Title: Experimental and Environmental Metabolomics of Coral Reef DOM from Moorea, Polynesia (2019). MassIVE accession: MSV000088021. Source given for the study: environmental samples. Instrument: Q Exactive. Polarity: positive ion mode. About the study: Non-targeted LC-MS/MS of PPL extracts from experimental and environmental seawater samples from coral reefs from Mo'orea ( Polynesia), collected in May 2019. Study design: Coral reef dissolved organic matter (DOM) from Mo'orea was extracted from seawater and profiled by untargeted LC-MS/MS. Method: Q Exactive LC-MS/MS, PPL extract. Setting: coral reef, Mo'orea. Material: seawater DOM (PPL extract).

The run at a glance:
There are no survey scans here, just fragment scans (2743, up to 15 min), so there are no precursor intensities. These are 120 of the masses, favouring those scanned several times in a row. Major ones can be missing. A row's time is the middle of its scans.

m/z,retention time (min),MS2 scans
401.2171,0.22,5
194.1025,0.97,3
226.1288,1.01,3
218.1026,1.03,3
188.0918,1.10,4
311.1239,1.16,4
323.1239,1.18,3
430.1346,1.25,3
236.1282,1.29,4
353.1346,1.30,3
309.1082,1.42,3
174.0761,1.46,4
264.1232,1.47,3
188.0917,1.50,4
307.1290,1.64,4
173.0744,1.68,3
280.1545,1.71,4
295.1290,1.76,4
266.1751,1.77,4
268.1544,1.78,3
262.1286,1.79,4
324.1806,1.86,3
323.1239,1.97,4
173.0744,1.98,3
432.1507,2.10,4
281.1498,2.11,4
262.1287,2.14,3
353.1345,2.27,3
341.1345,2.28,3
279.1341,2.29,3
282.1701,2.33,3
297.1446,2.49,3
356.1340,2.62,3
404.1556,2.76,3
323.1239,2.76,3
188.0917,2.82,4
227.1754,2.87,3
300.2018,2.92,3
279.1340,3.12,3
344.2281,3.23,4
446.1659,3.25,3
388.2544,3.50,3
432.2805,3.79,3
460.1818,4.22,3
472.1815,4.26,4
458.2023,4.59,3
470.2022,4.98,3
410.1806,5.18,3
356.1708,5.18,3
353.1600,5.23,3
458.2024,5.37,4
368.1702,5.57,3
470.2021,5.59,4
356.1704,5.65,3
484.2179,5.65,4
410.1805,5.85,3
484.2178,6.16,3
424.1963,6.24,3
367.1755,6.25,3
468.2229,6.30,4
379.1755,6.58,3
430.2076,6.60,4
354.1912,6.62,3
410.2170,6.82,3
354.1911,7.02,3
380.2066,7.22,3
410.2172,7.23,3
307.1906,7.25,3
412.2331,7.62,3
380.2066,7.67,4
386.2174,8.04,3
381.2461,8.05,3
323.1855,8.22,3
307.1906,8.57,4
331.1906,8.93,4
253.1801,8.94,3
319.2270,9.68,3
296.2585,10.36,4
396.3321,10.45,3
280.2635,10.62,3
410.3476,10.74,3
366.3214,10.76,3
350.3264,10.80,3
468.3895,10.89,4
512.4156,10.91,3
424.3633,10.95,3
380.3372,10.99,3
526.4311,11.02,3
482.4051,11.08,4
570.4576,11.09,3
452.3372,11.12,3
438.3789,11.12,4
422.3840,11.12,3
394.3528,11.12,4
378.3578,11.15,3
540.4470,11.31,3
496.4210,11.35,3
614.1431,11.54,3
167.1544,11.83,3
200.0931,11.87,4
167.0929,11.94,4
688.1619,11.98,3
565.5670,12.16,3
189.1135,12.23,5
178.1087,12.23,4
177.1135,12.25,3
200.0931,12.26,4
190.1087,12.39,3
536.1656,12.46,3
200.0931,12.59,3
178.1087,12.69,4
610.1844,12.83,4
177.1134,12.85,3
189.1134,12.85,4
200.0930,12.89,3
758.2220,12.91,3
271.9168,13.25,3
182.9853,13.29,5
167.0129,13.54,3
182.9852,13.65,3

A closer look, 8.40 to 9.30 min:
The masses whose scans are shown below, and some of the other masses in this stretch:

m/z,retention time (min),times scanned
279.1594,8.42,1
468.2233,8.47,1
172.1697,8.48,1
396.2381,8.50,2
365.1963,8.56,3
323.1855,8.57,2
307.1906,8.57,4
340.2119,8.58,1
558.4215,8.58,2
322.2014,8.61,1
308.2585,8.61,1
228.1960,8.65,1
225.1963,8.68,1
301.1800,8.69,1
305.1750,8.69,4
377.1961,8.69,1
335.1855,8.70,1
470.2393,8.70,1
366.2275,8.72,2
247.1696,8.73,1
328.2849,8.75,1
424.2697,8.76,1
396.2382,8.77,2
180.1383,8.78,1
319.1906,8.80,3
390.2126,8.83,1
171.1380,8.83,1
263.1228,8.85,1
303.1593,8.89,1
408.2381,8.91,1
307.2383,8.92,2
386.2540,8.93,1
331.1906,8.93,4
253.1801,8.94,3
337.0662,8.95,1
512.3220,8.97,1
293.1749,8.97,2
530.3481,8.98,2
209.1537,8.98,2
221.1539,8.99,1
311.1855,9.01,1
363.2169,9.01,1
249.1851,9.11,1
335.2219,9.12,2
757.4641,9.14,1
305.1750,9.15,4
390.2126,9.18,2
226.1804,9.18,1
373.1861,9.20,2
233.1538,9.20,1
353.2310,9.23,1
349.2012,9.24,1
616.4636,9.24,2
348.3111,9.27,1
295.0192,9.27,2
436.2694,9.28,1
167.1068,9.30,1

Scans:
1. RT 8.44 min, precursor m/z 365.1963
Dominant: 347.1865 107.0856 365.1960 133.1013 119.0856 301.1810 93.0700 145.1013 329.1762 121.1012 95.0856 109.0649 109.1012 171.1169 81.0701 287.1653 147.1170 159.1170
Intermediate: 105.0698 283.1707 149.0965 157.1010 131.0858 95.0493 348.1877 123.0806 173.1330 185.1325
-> Composition C20H29O6+; not identified further.
Annotated peaks: 365.1960 C20H29O6+ precursor; 347.1865 C20H27O5+; 301.1810 C19H25O3+; 287.1653 C18H23O3+; 185.1325 C14H17+; 173.1330 C13H17+; 171.1169 C13H15+; 159.1170 C12H15+; 157.1010 C12H13+; 149.0965 C10H13O+; 147.1170 C11H15+; 133.1013 C10H13+; 131.0858 C10H11+; 123.0806 C8H11O+; 121.1012 C9H13+; 119.0856 C9H11+; 109.1012 C8H13+; 109.0649 C7H9O+; 107.0856 C8H11+; 105.0698 C8H9+; 95.0856 C7H11+; 95.0493 C6H7O+; 93.0700 C7H9+; 81.0701 C6H9+

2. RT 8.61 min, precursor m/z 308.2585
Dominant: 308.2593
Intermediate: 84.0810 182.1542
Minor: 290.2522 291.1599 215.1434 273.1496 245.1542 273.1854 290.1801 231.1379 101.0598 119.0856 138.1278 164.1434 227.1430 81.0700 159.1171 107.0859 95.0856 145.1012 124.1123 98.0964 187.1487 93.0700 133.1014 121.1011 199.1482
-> C19H34NO2+; most likely C19H33NO2 as [M+H]+. No structure assigned.
Annotated peaks: 308.2593 C19H34NO2+ precursor; 182.1542 C11H20NO+; 164.1434 C11H18N+; 159.1171 C12H15+; 138.1278 C9H16N+; 124.1123 C8H14N+; 119.0856 C9H11+; 107.0859 C8H11+; 101.0598 C5H9O2+; 98.0964 C6H12N+; 95.0856 C7H11+; 84.0810 C5H10N+; 81.0700 C6H9+

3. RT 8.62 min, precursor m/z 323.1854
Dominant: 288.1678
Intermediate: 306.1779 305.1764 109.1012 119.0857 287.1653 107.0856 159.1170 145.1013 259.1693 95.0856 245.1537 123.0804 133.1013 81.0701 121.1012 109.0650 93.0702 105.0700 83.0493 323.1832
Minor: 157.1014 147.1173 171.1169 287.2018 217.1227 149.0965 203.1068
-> Composition C18H27O5+; not identified further.
Annotated peaks: 323.1832 C18H27O5+ precursor; 287.1653 C18H23O3+; 259.1693 C17H23O2+; 245.1537 C16H21O2+; 217.1227 C14H17O2+; 203.1068 C13H15O2+; 171.1169 C13H15+; 159.1170 C12H15+; 157.1014 C12H13+; 149.0965 C10H13O+; 147.1173 C11H15+; 133.1013 C10H13+; 123.0804 C8H11O+; 121.1012 C9H13+; 119.0857 C9H11+; 109.1012 C8H13+; 109.0650 C7H9O+; 107.0856 C8H11+; 105.0700 C8H9+; 95.0856 C7H11+; 93.0702 C7H9+; 83.0493 C5H7O+; 81.0701 C6H9+

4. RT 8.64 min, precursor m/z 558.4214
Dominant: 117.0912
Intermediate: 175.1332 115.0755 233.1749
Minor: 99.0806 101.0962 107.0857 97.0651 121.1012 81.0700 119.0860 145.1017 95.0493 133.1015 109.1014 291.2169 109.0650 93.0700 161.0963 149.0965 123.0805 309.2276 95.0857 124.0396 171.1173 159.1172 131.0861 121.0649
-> Tentatively PPG (9), CC(O)COC(C)COC(C)COC(C)COC(C)COC(C)COC(C)COC(C)COC(C)CO (C27H56O10, [M+NH4]+). Class: Organooxygen compounds.
Annotated peaks: 233.1749 C12H25O4+; 175.1332 C9H19O3+; 117.0912 C6H13O2+; 115.0755 C6H11O2+; 107.0857 C8H11+; 101.0962 C6H13O+; 99.0806 C6H11O+
Candidates for C27H56O10 [M+NH4]+, with the chance of each: PPG (9), CC(O)COC(C)COC(C)COC(C)COC(C)COC(C)COC(C)COC(C)COC(C)CO, p=0.65; other, p=0.35

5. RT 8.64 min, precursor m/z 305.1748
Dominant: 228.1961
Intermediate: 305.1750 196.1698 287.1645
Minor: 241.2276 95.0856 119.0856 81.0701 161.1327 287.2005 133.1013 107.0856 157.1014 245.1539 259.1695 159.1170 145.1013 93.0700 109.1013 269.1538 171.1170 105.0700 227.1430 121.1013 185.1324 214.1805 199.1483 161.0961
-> Composition C18H25O4+; not identified further. Some main peaks are unassigned, so the spectrum may be mixed.

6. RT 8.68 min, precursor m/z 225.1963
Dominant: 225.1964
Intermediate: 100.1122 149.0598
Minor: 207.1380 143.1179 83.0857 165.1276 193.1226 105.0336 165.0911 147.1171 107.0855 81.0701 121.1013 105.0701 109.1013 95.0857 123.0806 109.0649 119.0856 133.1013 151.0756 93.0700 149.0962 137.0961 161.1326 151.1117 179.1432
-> Tentatively Dicyclohexylurea, O=C(NC1CCCCC1)NC1CCCCC1 or a related isomer (C13H24N2O, [M+H]+).
Annotated peaks: 225.1964 C13H25N2O+ precursor; 179.1432 C12H19O+; 165.1276 C11H17O+; 161.1326 C12H17+; 151.1117 C10H15O+; 147.1171 C11H15+; 143.1179 C7H15N2O+; 137.0961 C9H13O+; 133.1013 C10H13+; 123.0806 C8H11O+; 121.1013 C9H13+; 119.0856 C9H11+; 109.1013 C8H13+; 109.0649 C7H9O+; 107.0855 C8H11+; 105.0701 C8H9+; 105.0336 C7H5O+; 100.1122 C6H14N+; 95.0857 C7H11+; 93.0700 C7H9+; 83.0857 C6H11+; 81.0701 C6H9+
Candidates for C13H24N2O [M+H]+, with the chance of each: Dicyclohexylurea, O=C(NC1CCCCC1)NC1CCCCC1, p=0.23; other, p=0.77

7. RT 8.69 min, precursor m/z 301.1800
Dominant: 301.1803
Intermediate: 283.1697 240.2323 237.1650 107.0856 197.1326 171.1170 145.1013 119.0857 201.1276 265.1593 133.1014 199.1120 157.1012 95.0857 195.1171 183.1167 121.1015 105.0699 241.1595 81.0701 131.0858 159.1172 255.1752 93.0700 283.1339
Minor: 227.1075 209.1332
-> Composition C19H25O3+; not identified further.
Annotated peaks: 301.1803 C19H25O3+ precursor; 283.1697 C19H23O2+; 265.1593 C19H21O+; 255.1752 C18H23O+; 241.1595 C17H21O+; 227.1075 C15H15O2+; 209.1332 C16H17+; 201.1276 C14H17O+; 199.1120 C14H15O+; 197.1326 C15H17+; 195.1171 C15H15+; 183.1167 C14H15+; 171.1170 C13H15+; 159.1172 C12H15+; 157.1012 C12H13+; 133.1014 C10H13+; 131.0858 C10H11+; 121.1015 C9H13+; 119.0857 C9H11+; 107.0856 C8H11+; 105.0699 C8H9+; 95.0857 C7H11+; 93.0700 C7H9+; 81.0701 C6H9+

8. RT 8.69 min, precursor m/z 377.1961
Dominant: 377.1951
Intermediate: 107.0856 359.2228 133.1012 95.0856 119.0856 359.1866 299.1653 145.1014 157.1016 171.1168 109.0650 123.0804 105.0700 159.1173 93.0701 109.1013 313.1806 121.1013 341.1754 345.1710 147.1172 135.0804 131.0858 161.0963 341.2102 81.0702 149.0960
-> C21H29O6+; most likely C21H28O6 as [M+H]+. No structure assigned. Class: Prenol lipids.
Annotated peaks: 377.1951 C21H29O6+ precursor; 359.1866 C21H27O5+; 345.1710 C20H25O5+; 341.1754 C21H25O4+; 313.1806 C20H25O3+; 299.1653 C19H23O3+; 171.1168 C13H15+; 161.0963 C11H13O+; 159.1173 C12H15+; 157.1016 C12H13+; 149.0960 C10H13O+; 147.1172 C11H15+; 135.0804 C9H11O+; 133.1012 C10H13+; 131.0858 C10H11+; 123.0804 C8H11O+; 121.1013 C9H13+; 119.0856 C9H11+; 109.1013 C8H13+; 109.0650 C7H9O+; 107.0856 C8H11+; 105.0700 C8H9+; 95.0856 C7H11+; 93.0701 C7H9+; 81.0702 C6H9+

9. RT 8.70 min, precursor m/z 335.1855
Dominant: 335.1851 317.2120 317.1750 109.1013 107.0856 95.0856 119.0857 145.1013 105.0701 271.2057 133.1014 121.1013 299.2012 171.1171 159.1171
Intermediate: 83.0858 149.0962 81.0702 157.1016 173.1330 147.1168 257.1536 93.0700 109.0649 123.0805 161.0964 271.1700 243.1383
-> Composition C19H27O5+; not identified further.
Annotated peaks: 335.1851 C19H27O5+ precursor; 317.1750 C19H25O4+; 271.1700 C18H23O2+; 257.1536 C17H21O2+; 243.1383 C16H19O2+; 173.1330 C13H17+; 171.1171 C13H15+; 161.0964 C11H13O+; 159.1171 C12H15+; 157.1016 C12H13+; 149.0962 C10H13O+; 147.1168 C11H15+; 133.1014 C10H13+; 123.0805 C8H11O+; 121.1013 C9H13+; 119.0857 C9H11+; 109.1013 C8H13+; 109.0649 C7H9O+; 107.0856 C8H11+; 105.0701 C8H9+; 95.0856 C7H11+; 93.0700 C7H9+; 83.0858 C6H11+; 81.0702 C6H9+

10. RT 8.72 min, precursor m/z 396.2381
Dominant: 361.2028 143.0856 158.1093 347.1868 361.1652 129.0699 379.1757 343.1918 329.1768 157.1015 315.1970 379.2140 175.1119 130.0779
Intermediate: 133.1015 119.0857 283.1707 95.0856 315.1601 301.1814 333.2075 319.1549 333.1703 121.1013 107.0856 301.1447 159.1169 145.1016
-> C21H34NO6+; most likely C21H30O6 as [M+NH4]+. No structure assigned.
Annotated peaks: 333.1703 C19H25O5+; 319.1549 C18H23O5+; 315.1601 C19H23O4+; 301.1447 C18H21O4+; 175.1119 C12H15O+; 159.1169 C12H15+; 158.1093 C12H14+•; 157.1015 C12H13+; 143.0856 C11H11+; 133.1015 C10H13+; 130.0779 C10H10+•; 129.0699 C10H9+; 121.1013 C9H13+; 119.0857 C9H11+; 107.0856 C8H11+; 95.0856 C7H11+

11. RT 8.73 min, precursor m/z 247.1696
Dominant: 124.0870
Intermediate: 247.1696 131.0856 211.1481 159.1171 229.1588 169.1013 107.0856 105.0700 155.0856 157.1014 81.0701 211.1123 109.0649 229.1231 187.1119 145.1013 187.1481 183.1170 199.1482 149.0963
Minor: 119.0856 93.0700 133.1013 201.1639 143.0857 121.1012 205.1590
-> Composition C16H23O2+; not identified further.
Annotated peaks: 247.1696 C16H23O2+ precursor; 229.1588 C16H21O+; 211.1481 C16H19+; 205.1590 C14H21O+; 201.1639 C15H21+; 199.1482 C15H19+; 187.1481 C14H19+; 187.1119 C13H15O+; 183.1170 C14H15+; 169.1013 C13H13+; 159.1171 C12H15+; 157.1014 C12H13+; 149.0963 C10H13O+; 143.0857 C11H11+; 133.1013 C10H13+; 131.0856 C10H11+; 121.1012 C9H13+; 119.0856 C9H11+; 109.0649 C7H9O+; 107.0856 C8H11+; 105.0700 C8H9+; 93.0700 C7H9+; 81.0701 C6H9+

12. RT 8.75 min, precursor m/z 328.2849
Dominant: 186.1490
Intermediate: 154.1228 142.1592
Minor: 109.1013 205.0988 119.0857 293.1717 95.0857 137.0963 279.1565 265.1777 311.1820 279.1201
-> C19H38NO3+; most likely C19H37NO3 as [M+H]+. No structure assigned.
Annotated peaks: 186.1490 C10H20NO2+; 154.1228 C9H16NO+; 142.1592 C9H20N+; 109.1013 C8H13+

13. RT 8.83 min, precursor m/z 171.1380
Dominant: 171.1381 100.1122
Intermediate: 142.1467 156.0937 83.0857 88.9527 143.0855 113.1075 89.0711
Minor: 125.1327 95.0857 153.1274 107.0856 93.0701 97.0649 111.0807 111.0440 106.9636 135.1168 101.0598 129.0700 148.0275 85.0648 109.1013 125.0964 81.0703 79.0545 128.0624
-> C10H19O2+; most likely C10H18O2 as [M+H]+. No structure assigned. Some main peaks are unassigned, so the spectrum may be mixed.

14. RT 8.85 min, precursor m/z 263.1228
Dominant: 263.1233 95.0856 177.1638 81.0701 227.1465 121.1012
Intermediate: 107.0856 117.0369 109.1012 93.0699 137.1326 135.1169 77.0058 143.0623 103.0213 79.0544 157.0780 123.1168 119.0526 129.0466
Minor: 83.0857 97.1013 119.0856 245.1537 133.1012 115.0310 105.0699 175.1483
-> Best ion formula, uncertain: C13H24ClOS+.
Annotated peaks: 263.1233 C13H24ClOS+ precursor; 227.1465 C13H23OS+; 177.1638 C13H21+; 175.1483 C13H19+; 157.0780 C9H14Cl+; 143.0623 C8H12Cl+; 137.1326 C10H17+; 135.1169 C10H15+; 133.1012 C10H13+; 129.0466 C7H10Cl+; 123.1168 C9H15+; 121.1012 C9H13+; 119.0856 C9H11+; 119.0526 C5H11OS+; 117.0369 C5H9OS+; 115.0310 C6H8Cl+; 109.1012 C8H13+; 107.0856 C8H11+; 105.0699 C8H9+; 103.0213 C4H7OS+; 97.1013 C7H13+; 95.0856 C7H11+; 93.0699 C7H9+; 83.0857 C6H11+; 81.0701 C6H9+; 79.0544 C6H7+; 77.0058 C2H5OS+

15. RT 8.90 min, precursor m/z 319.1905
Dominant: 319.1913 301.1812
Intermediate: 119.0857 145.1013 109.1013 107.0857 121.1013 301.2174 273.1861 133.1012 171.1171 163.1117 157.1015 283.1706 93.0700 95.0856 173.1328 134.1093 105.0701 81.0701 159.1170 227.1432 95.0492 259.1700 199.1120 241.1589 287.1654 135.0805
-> Composition C19H27O4+; not identified further.
Annotated peaks: 319.1913 C19H27O4+ precursor; 287.1654 C18H23O3+; 273.1861 C18H25O2+; 259.1700 C17H23O2+; 241.1589 C17H21O+; 227.1432 C16H19O+; 199.1120 C14H15O+; 173.1328 C13H17+; 171.1171 C13H15+; 163.1117 C11H15O+; 159.1170 C12H15+; 157.1015 C12H13+; 135.0805 C9H11O+; 134.1093 C10H14+•; 133.1012 C10H13+; 121.1013 C9H13+; 119.0857 C9H11+; 109.1013 C8H13+; 107.0857 C8H11+; 105.0701 C8H9+; 95.0856 C7H11+; 95.0492 C6H7O+; 93.0700 C7H9+; 81.0701 C6H9+

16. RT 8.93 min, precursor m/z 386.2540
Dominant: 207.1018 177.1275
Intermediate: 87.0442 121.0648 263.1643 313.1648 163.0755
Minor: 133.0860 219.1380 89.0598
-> Likely Cc1cc(CCC(=O)OCCOCCOCCO)cc(C(C)(C)C)c1O (C20H32O6, [M+NH4]+). Class: Benzene and substituted derivatives.
Annotated peaks: 313.1648 C16H25O6+ (*c1cc(CCC(=O)OCCOCCOCCO)cc(C)c1O); 207.1018 C12H15O3+; 177.1275 C12H17O+ (*Cc1cc(C)c(O)c(C(C)(C)C)c1); 163.0755 C10H11O2+; 121.0648 C8H9O+; 87.0442 C4H7O2+
Candidates for C20H32O6 [M+NH4]+, with the chance of each: Cc1cc(CCC(=O)OCCOCCOCCO)cc(C(C)(C)C)c1O, p=0.80; other, p=0.20

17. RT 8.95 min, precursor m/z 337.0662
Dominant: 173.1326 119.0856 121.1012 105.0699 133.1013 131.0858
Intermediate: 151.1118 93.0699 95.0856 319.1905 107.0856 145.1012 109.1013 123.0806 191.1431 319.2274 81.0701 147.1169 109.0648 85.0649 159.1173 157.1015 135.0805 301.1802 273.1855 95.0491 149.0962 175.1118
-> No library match. No confident formula. Fragments with one fitting formula: 135.0805 C9H11O+, 133.1013 C10H13+, 131.0858 C10H11+, 123.0806 C8H11O+, 121.1012 C9H13+, 119.0856 C9H11+, 109.1013 C8H13+, 109.0648 C7H9O+, 107.0856 C8H11+, 105.0699 C8H9+, 95.0856 C7H11+, 95.0491 C6H7O+, 93.0699 C7H9+, 85.0649 C5H9O+, 81.0701 C6H9+.

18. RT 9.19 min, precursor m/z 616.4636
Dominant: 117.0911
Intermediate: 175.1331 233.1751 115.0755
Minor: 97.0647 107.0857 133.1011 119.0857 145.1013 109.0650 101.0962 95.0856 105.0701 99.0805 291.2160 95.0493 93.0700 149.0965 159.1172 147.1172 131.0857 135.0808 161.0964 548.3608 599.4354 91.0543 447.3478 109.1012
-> [M+NH4]+ of C30H62O11; probably PPG (10), CC(O)COC(C)COC(C)COC(C)COC(C)COC(C)COC(C)COC(C)COC(C)COC(C)CO or a near isomer. Class: Organooxygen compounds.
Annotated peaks: 233.1751 C12H25O4+; 175.1331 C9H19O3+; 133.1011 C10H13+; 119.0857 C9H11+; 117.0911 C6H13O2+; 115.0755 C6H11O2+; 109.0650 C7H9O+; 107.0857 C8H11+; 97.0647 C6H9O+
Candidates for C30H62O11 [M+NH4]+, with the chance of each: PPG (10), CC(O)COC(C)COC(C)COC(C)COC(C)COC(C)COC(C)COC(C)COC(C)COC(C)CO, p=0.22; other, p=0.78

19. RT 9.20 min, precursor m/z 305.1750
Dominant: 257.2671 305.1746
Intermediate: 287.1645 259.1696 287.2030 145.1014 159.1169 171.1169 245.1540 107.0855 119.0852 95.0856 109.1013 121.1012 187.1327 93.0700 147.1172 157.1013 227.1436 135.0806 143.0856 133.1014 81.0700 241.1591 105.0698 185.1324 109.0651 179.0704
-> Composition C18H25O4+; not identified further.
Annotated peaks: 305.1746 C18H25O4+ precursor; 287.1645 C18H23O3+; 259.1696 C17H23O2+; 245.1540 C16H21O2+; 241.1591 C17H21O+; 227.1436 C16H19O+; 187.1327 C10H19O3+; 185.1324 C14H17+; 179.0704 C10H11O3+; 171.1169 C13H15+; 159.1169 C12H15+; 157.1013 C12H13+; 147.1172 C11H15+; 143.0856 C11H11+; 135.0806 C9H11O+; 133.1014 C10H13+; 121.1012 C9H13+; 119.0852 C9H11+; 109.1013 C8H13+; 109.0651 C7H9O+; 107.0855 C8H11+; 105.0698 C8H9+; 95.0856 C7H11+; 93.0700 C7H9+; 81.0700 C6H9+

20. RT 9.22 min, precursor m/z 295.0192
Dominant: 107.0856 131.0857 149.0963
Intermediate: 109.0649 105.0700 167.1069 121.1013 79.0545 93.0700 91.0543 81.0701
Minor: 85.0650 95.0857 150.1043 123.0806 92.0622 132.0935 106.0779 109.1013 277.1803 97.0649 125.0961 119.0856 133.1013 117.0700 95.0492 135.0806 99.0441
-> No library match. No confident formula. Fragments with one fitting formula: 93.0700 C7H9+, 91.0543 C7H7+, 85.0650 C5H9O+, 81.0701 C6H9+, 79.0545 C6H7+. Commonly read as 91.0543 (benzyl or tropylium), though other structures fit.

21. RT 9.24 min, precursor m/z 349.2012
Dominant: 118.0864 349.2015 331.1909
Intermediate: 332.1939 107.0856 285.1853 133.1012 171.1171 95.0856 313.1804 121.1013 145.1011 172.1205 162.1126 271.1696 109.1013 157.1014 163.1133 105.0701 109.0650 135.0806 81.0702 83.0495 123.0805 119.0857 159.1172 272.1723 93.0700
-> C20H29O5+; most likely C20H28O5 as [M+H]+. No structure assigned.
Annotated peaks: 349.2015 C20H29O5+ precursor; 331.1909 C20H27O4+; 313.1804 C20H25O3+; 285.1853 C19H25O2+; 271.1696 C18H23O2+; 171.1171 C13H15+; 159.1172 C12H15+; 157.1014 C12H13+; 135.0806 C9H11O+; 133.1012 C10H13+; 123.0805 C8H11O+; 121.1013 C9H13+; 119.0857 C9H11+; 109.1013 C8H13+; 109.0650 C7H9O+; 107.0856 C8H11+; 105.0701 C8H9+; 95.0856 C7H11+; 93.0700 C7H9+; 83.0495 C5H7O+; 81.0702 C6H9+

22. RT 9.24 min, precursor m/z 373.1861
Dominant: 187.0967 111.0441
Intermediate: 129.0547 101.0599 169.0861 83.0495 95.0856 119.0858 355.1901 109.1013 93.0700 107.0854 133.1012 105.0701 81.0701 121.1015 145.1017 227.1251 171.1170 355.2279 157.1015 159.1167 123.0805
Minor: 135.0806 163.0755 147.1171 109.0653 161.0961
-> Composition C18H29O8+; not identified further. This scan alone may not settle the call.
Annotated peaks: 187.0967 C9H15O4+; 171.1170 C13H15+; 169.0861 C9H13O3+; 163.0755 C10H11O2+; 161.0961 C11H13O+; 159.1167 C12H15+; 157.1015 C12H13+; 147.1171 C11H15+; 135.0806 C9H11O+; 133.1012 C10H13+; 129.0547 C6H9O3+; 123.0805 C8H11O+; 121.1015 C9H13+; 119.0858 C9H11+; 111.0441 C6H7O2+; 109.1013 C8H13+; 109.0653 C7H9O+; 107.0854 C8H11+; 105.0701 C8H9+; 101.0599 C5H9O2+; 95.0856 C7H11+; 93.0700 C7H9+; 83.0495 C5H7O+; 81.0701 C6H9+

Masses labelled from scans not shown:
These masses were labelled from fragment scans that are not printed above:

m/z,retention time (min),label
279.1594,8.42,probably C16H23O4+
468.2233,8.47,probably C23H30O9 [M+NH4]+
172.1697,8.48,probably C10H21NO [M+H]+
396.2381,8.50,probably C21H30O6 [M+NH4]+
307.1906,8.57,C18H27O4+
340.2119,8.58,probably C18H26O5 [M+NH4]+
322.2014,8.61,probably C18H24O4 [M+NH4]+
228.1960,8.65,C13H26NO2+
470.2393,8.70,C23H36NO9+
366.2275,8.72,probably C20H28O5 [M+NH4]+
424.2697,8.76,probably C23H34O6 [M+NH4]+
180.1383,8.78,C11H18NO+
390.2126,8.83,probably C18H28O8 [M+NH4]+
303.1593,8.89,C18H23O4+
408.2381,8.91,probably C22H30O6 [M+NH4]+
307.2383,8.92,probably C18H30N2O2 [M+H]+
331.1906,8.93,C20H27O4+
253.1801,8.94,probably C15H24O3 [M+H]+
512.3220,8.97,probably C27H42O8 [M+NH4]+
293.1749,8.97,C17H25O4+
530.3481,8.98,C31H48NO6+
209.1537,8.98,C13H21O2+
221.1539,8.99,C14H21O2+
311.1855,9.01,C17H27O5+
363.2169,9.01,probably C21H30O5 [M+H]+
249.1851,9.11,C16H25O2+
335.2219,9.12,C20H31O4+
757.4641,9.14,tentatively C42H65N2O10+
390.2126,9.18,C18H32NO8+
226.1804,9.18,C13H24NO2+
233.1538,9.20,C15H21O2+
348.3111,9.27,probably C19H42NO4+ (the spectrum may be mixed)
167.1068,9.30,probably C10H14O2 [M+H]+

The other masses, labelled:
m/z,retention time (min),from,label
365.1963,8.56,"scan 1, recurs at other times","C20H29O6+ (perhaps background, or a peak's tail)"
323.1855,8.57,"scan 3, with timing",probably [M+H]+ of the molecule that gives 340.2119 (C18H26O5)
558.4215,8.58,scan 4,"tentatively PPG (9), C27H56O10 [M+NH4]+, usually a lab contaminant"
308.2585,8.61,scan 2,probably C19H33NO2 [M+H]+
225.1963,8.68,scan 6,"tentatively Dicyclohexylurea or an isomer, C13H24N2O [M+H]+, usually a lab contaminant"
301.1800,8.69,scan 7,C19H25O3+
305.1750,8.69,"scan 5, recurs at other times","probably C18H25O4+ (the spectrum may be mixed) (perhaps background, or a peak's tail)"
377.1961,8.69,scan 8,probably C21H28O6 [M+H]+
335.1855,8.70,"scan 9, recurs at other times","C19H27O5+ (perhaps background, or a peak's tail)"
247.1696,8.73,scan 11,C16H23O2+
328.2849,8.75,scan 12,probably C19H37NO3 [M+H]+
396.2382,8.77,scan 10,probably C21H30O6 [M+NH4]+
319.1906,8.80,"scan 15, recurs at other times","C19H27O4+ (perhaps background, or a peak's tail)"
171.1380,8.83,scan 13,probably C10H18O2 [M+H]+ (the spectrum may be mixed)
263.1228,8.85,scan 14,tentatively C13H24ClOS+
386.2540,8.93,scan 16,"likely Cc1cc(CCC(=O)OCCOCCOCCO)cc(C(C)(C)C)c1O, C20H32O6 [M+NH4]+, usually a lab contaminant"
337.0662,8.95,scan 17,unknown
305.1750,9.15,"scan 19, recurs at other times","C18H25O4+ (perhaps background, or a peak's tail)"
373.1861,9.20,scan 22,probably C18H29O8+
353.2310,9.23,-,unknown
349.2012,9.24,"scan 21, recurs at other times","probably C20H28O5 [M+H]+ (perhaps background, or a peak's tail)"
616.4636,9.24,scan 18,"likely PPG (10) or an isomer, C30H62O11 [M+NH4]+, usually a lab contaminant"
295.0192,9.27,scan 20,unknown
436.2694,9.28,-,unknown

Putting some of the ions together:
- At 8.58 min, 2 masses probably come from one molecule, C18H26O5: 340.2119 [M+NH4]+ and 323.1855 [M+H]+.